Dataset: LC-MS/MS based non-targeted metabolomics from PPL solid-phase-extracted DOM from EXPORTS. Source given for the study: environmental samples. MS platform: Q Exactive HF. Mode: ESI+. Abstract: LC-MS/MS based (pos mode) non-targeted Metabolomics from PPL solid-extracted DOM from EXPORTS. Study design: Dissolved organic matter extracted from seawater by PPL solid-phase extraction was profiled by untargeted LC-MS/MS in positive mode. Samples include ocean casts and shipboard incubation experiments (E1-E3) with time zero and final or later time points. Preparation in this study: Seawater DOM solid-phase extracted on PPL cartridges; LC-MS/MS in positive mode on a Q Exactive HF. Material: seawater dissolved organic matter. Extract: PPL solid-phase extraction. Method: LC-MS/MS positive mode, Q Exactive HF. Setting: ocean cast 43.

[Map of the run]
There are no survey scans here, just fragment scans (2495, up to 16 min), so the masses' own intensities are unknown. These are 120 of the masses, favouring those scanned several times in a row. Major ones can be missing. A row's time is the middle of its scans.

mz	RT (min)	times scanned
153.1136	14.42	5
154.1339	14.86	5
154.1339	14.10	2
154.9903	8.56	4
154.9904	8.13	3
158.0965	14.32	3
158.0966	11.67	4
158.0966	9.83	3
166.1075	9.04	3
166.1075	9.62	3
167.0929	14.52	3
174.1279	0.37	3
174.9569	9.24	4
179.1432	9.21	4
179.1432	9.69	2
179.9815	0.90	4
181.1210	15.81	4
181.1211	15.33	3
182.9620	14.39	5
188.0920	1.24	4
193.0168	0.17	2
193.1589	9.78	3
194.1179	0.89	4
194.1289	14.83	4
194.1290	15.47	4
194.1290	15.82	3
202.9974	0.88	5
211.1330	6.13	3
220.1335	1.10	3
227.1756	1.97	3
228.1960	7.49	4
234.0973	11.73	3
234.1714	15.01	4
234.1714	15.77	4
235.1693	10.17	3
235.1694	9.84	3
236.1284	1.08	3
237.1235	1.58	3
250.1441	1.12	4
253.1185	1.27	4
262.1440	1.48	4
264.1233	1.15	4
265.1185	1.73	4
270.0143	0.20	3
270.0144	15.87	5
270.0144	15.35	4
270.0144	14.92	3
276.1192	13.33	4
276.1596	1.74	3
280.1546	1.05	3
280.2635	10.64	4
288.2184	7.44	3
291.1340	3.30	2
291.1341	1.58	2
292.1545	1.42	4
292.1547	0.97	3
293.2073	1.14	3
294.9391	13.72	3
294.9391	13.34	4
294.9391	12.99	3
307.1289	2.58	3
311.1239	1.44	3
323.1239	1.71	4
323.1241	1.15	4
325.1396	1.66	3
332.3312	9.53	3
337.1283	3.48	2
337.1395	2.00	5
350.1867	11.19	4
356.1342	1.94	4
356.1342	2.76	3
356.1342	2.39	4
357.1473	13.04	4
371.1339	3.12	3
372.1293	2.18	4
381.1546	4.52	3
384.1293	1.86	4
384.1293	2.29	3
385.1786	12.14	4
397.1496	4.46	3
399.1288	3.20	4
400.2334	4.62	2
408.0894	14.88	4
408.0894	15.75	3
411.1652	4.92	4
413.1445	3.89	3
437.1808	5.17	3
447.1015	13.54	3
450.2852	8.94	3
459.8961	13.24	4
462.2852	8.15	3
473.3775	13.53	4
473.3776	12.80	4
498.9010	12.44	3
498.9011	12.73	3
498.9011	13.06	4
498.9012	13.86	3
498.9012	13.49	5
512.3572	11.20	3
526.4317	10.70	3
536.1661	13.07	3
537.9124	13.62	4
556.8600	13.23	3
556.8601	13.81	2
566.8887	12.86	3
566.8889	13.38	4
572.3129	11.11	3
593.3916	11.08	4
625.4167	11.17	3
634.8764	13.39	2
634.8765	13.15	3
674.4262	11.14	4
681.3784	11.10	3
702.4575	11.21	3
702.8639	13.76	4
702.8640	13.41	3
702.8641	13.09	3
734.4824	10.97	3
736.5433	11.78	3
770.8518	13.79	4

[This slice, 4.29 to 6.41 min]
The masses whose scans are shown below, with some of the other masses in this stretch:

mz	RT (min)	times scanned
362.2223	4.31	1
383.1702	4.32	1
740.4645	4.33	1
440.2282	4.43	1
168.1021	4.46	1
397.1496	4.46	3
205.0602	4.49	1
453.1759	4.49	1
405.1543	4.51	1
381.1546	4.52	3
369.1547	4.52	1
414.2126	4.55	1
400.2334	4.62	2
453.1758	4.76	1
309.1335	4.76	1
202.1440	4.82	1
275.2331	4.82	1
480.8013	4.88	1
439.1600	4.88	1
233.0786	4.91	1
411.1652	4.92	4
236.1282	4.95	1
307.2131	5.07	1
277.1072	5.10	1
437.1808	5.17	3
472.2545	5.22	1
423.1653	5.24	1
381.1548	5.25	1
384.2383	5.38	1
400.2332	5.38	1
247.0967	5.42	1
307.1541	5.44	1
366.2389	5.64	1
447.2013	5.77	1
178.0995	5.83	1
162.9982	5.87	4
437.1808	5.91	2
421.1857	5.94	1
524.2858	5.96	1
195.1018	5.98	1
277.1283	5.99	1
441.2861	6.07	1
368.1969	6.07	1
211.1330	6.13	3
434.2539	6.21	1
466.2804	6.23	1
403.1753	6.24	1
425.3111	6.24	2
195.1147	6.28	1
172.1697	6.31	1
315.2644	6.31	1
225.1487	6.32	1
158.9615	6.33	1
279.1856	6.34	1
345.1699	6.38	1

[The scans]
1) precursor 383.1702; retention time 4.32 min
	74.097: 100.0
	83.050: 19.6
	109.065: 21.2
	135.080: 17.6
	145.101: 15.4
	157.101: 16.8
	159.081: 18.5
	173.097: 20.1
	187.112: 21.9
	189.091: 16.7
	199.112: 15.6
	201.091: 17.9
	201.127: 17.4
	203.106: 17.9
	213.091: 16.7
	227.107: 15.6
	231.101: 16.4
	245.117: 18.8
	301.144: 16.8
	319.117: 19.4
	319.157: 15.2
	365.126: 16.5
Tentative composition C19H27O8+.
Peaks: 301.144 C18H21O4+ | 203.106 C13H15O2+ | 201.127 C14H17O+ | 201.091 C13H13O2+ | 199.112 C14H15O+ | 189.091 C12H13O2+ | 187.112 C13H15O+ | 173.097 C12H13O+ | 159.081 C11H11O+ | 157.101 C12H13+ | 145.101 C11H13+ | 135.080 C9H11O+ | 109.065 C7H9O+ | 83.050 C5H7O+

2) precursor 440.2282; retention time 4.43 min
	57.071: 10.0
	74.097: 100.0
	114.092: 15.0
Tentative composition C22H34NO8+. This scan alone may not settle the call.
Peaks: 114.092 C6H12NO+ | 74.097 C4H12N+ | 57.071 C4H9+

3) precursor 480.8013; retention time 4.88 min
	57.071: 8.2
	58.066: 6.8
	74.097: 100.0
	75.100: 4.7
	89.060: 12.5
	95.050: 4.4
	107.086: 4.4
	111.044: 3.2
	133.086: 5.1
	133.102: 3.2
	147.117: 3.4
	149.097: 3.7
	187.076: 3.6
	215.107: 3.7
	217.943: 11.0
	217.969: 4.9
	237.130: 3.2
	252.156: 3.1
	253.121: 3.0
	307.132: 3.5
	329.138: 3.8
By mass alone: 133.086 C6H13O3+, 89.060 C4H9O2+, 74.097 C4H12N+. Formula: undetermined. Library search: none.

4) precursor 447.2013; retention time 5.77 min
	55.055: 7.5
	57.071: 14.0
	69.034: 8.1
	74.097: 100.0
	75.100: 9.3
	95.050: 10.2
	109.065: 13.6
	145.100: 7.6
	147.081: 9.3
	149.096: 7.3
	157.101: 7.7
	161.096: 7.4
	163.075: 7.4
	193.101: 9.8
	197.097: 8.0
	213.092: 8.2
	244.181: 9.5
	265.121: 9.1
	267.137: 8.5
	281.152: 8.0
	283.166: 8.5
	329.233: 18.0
Tentative composition C24H31O8+. This scan alone may not settle the call. Much of the strong signal is not assigned to this ion.

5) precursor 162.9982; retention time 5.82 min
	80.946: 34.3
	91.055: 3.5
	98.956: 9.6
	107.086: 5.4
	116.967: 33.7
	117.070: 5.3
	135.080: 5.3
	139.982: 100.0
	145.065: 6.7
Reads as inorganic or metal-containing ion. This scan alone may not settle the call.

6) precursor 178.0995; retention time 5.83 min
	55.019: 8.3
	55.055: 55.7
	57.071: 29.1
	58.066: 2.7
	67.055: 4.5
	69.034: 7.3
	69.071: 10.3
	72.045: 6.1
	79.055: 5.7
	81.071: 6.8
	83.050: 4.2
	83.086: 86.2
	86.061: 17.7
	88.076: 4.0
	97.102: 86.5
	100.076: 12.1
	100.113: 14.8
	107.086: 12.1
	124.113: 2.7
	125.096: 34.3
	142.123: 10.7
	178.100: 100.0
Ion C8H17ClNO+, likely [M+H]+ of C8H16ClNO; structure open.
Peaks: 178.100 precursor | 142.123 C8H16NO+ | 100.113 C6H14N+ | 100.076 C5H10NO+ | 97.102 C7H13+ | 88.076 C4H10NO+ | 86.061 C4H8NO+ | 83.086 C6H11+ | 83.050 C5H7O+ | 81.071 C6H9+ | 79.055 C6H7+ | 72.045 C3H6NO+ | 69.071 C5H9+ | 69.034 C4H5O+ | 67.055 C5H7+ | 57.071 C4H9+ | 55.055 C4H7+ | 55.019 C3H3O+
Chance of each structure for C8H16ClNO [M+H]+: 0.34 8-chlorooctanamide, NC(=O)CCCCCCCCl | 0.06 3-chlorooctanamide, CCCCCC(Cl)CC(N)=O | 0.60 not listed

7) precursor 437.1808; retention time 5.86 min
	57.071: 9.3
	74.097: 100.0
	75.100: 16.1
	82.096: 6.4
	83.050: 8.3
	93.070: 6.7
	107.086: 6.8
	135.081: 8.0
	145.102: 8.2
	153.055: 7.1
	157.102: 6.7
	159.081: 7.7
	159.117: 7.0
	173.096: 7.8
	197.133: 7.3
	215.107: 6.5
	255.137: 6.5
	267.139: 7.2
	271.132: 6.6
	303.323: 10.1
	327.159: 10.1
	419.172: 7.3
Tentative composition C22H29O9+. Much of the strong signal is not assigned to this ion.

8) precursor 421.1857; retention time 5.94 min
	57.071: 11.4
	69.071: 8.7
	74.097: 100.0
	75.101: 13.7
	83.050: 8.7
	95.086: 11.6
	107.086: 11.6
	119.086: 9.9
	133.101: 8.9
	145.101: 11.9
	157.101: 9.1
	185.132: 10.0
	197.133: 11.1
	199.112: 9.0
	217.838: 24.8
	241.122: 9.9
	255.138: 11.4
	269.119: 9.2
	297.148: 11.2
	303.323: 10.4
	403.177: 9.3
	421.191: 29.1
Tentative composition C22H29O8+. Much of the strong signal is not assigned to this ion.

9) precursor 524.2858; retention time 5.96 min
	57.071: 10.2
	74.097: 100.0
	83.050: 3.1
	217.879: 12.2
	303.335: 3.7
By mass alone: 74.097 C4H12N+. Tentative formulas, best first: C27H42NO9+ 0.51. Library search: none.

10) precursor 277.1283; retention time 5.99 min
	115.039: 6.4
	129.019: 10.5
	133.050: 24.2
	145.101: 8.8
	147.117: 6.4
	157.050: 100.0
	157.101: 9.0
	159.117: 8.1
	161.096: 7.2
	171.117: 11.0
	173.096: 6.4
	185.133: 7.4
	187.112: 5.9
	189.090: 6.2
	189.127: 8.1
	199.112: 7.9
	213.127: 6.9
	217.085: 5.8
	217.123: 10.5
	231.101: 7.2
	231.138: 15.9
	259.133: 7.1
[M+H]+ of C12H20O7; best candidate, uncertain: Triethyl citrate, CCOC(=O)CC(O)(CC(=O)OCC)C(=O)OCC.
Peaks: 161.096 C11H13O+ | 157.050 C7H9O4+ | 147.117 C11H15+ | 145.101 C11H13+ | 133.050 C5H9O4+ | 129.019 C5H5O4+ | 115.039 C5H7O3+
Chance of each structure for C12H20O7 [M+H]+: 0.61 Triethyl citrate, CCOC(=O)CC(O)(CC(=O)OCC)C(=O)OCC | 0.39 not listed

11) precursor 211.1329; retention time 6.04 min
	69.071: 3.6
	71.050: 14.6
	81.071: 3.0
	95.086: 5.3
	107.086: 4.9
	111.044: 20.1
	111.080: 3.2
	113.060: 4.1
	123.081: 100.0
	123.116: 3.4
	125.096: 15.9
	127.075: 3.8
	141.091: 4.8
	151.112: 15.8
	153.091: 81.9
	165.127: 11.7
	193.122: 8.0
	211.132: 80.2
Ion C12H19O3+, likely [M+H]+ of C12H18O3; structure open.
Peaks: 211.132 precursor | 193.122 C12H17O2+ | 165.127 C11H17O+ | 153.091 C9H13O2+ | 151.112 C10H15O+ | 141.091 C8H13O2+ | 125.096 C8H13O+ | 123.081 C8H11O+ | 113.060 C6H9O2+ | 111.044 C6H7O2+ | 107.086 C8H11+ | 95.086 C7H11+ | 71.050 C4H7O+

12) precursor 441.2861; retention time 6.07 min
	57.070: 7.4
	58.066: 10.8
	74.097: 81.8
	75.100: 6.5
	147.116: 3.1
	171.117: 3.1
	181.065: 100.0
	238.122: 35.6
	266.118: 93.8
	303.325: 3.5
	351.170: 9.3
By mass alone: 74.097 C4H12N+, 58.066 C3H8N+, 57.070 C4H9+. Formula: undetermined. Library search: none.

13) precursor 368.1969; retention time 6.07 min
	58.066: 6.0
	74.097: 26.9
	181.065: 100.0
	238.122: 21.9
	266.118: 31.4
Tentative composition C21H26N3O3+.
Peaks: 266.118 C17H16NO2+ | 181.065 C13H9O+ | 74.097 C4H12N+ | 58.066 C3H8N+

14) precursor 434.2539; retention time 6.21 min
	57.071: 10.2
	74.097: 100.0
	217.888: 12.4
By mass alone: 74.097 C4H12N+. Tentative formulas, best first: C24H36NO6+ 0.21. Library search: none.

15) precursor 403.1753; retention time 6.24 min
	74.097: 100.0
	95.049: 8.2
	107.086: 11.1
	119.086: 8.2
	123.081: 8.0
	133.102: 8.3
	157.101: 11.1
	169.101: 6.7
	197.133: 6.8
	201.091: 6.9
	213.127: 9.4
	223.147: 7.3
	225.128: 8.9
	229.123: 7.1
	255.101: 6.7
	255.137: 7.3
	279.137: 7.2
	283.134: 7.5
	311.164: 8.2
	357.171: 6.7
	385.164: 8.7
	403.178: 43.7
Ion C22H27O7+, likely [M+H]+ of C22H26O7; structure open. Much of the strong signal is not assigned to this ion.

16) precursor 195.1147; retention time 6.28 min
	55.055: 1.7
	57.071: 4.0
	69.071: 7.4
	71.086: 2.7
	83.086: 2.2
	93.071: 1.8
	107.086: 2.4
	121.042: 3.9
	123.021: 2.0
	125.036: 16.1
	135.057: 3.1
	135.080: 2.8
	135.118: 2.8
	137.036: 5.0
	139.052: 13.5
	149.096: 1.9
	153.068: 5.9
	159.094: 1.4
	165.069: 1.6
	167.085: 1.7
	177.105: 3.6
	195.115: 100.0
[M+H]+ of C8H19O3P; a weak lead is Octylphosphonic acid, CCCCCCCCP(=O)(O)O or something close to it. Class: Organic phosphonic acids and derivatives.
Peaks: 195.115 precursor | 167.085 C6H16O3P+ | 153.068 C5H14O3P+ | 139.052 C4H12O3P+ | 137.036 C4H10O3P+ | 125.036 C3H10O3P+ | 123.021 C3H8O3P+ | 107.086 C8H11+ | 93.071 C7H9+ | 83.086 C6H11+ | 71.086 C5H11+ | 69.071 C5H9+ | 57.071 C4H9+ | 55.055 C4H7+
Chance of each structure for C8H19O3P [M+H]+: 0.28 Octylphosphonic acid, CCCCCCCCP(=O)(O)O | 0.72 not listed

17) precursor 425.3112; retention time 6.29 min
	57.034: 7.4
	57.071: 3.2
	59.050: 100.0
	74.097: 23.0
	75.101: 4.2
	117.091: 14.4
[M+H]+ of C21H44O8; a weak lead is CC(O)COCC(C)OCC(C)OCC(C)OCC(C)OCC(C)OCC(C)O or something close to it. Class: Organooxygen compounds.
Peaks: 117.091 C6H13O2+ | 59.050 C3H7O+ | 57.034 C3H5O+

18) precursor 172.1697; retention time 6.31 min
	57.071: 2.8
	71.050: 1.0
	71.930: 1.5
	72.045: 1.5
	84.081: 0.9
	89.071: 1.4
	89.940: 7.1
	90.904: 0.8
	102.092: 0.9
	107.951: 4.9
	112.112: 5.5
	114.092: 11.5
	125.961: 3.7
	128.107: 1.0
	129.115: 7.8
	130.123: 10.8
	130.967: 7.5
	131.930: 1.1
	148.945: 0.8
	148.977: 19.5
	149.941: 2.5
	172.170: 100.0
The ion is C10H22NO+.

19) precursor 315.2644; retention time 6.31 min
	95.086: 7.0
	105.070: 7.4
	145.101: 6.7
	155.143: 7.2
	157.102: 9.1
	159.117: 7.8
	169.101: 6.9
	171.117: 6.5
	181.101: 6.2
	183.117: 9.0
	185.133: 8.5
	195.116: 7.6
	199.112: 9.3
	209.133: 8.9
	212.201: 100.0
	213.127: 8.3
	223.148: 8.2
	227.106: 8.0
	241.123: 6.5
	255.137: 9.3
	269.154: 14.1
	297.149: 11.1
Ion C17H35N2O3+, likely [M+H]+ of C17H34N2O3; structure open.
Peaks: 212.201 C13H26NO+ | 171.117 C13H15+ | 169.101 C13H13+ | 159.117 C12H15+ | 157.102 C12H13+ | 155.143 C10H19O+ | 145.101 C11H13+ | 105.070 C8H9+ | 95.086 C7H11+
Chance of each structure: 0.15 2-[3-(decanoylamino)propyl-dimethylazaniumyl]acetate, CCCCCCCCCC(=O)NCCC[N+](C)(C)CC(=O)[O-] as [M+H]+ | 0.08 carboxymethyl-[3-(decanoylamino)propyl]-dimethylazanium, CCCCCCCCCC(=O)NCCC[N+](C)(C)CC(=O)O as [M]+ | 0.77 not listed

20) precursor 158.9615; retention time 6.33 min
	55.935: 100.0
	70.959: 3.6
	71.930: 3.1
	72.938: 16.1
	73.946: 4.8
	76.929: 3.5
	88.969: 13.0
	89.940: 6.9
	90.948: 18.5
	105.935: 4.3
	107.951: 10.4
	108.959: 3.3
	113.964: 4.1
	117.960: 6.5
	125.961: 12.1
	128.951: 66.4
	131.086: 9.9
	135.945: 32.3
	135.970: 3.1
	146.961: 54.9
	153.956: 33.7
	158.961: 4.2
Reads as salt cluster ion.

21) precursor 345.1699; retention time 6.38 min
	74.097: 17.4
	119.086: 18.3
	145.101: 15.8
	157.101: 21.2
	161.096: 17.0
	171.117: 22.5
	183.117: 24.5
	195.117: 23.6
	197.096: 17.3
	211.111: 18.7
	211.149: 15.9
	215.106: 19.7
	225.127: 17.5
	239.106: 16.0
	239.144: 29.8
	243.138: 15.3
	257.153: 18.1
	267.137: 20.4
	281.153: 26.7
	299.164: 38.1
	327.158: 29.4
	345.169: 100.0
The ion is C20H25O5+. This scan alone may not settle the call.
Peaks: 345.169 precursor | 239.144 C17H19O+ | 211.149 C16H19+ | 197.096 C14H13O+ | 195.117 C15H15+ | 183.117 C14H15+ | 171.117 C13H15+ | 161.096 C11H13O+ | 157.101 C12H13+ | 145.101 C11H13+ | 119.086 C9H11+

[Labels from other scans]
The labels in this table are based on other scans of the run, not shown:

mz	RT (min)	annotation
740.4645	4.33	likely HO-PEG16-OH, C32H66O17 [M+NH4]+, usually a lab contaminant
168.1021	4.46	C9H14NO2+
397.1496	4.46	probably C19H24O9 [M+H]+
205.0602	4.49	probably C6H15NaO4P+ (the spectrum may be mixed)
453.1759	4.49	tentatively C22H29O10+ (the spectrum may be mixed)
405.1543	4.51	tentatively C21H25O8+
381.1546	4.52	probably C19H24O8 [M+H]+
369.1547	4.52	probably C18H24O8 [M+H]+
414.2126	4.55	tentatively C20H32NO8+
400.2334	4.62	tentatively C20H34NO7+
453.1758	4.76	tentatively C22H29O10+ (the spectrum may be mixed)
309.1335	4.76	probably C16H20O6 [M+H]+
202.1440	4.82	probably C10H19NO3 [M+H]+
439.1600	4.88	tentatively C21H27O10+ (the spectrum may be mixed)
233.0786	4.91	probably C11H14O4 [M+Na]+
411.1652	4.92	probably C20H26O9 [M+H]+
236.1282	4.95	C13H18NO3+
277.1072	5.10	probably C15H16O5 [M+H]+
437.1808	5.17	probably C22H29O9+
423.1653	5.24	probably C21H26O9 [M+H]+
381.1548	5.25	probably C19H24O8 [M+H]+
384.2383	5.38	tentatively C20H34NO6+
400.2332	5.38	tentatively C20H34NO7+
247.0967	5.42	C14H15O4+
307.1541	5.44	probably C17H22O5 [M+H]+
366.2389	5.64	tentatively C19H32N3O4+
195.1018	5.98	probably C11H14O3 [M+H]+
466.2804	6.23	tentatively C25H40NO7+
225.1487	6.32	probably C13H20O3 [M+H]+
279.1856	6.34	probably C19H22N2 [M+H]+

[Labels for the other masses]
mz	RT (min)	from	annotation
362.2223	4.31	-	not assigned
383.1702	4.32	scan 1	tentatively C19H27O8+
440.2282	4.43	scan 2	tentatively C22H34NO8+
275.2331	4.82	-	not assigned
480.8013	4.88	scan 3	not assigned
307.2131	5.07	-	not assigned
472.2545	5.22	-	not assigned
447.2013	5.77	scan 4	tentatively C24H31O8+ (the spectrum may be mixed)
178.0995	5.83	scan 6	probably C8H16ClNO [M+H]+
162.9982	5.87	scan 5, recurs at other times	probably an inorganic or metal-containing ion (perhaps background, or a peak's tail)
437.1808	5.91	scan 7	tentatively C22H29O9+ (the spectrum may be mixed)
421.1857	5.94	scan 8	tentatively C22H29O8+ (the spectrum may be mixed)
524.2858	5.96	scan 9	not assigned
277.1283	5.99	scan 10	tentatively Triethyl citrate, C12H20O7 [M+H]+, usually a lab contaminant
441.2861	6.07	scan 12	not assigned
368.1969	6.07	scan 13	tentatively C21H26N3O3+
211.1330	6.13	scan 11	probably C12H18O3 [M+H]+
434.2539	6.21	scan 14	not assigned
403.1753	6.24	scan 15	probably C22H26O7 [M+H]+ (the spectrum may be mixed)
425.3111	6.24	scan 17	tentatively CC(O)COCC(C)OCC(C)OCC(C)OCC(C)OCC(C)OCC(C)O or an isomer, C21H44O8 [M+H]+, usually a lab contaminant
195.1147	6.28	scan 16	tentatively Octylphosphonic acid or an isomer, C8H19O3P [M+H]+, usually a lab contaminant
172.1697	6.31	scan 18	probably C10H22NO+
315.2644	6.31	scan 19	probably C17H34N2O3 [M+H]+
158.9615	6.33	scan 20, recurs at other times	probably a salt cluster ion (perhaps background, or a peak's tail)
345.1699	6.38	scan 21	probably C20H25O5+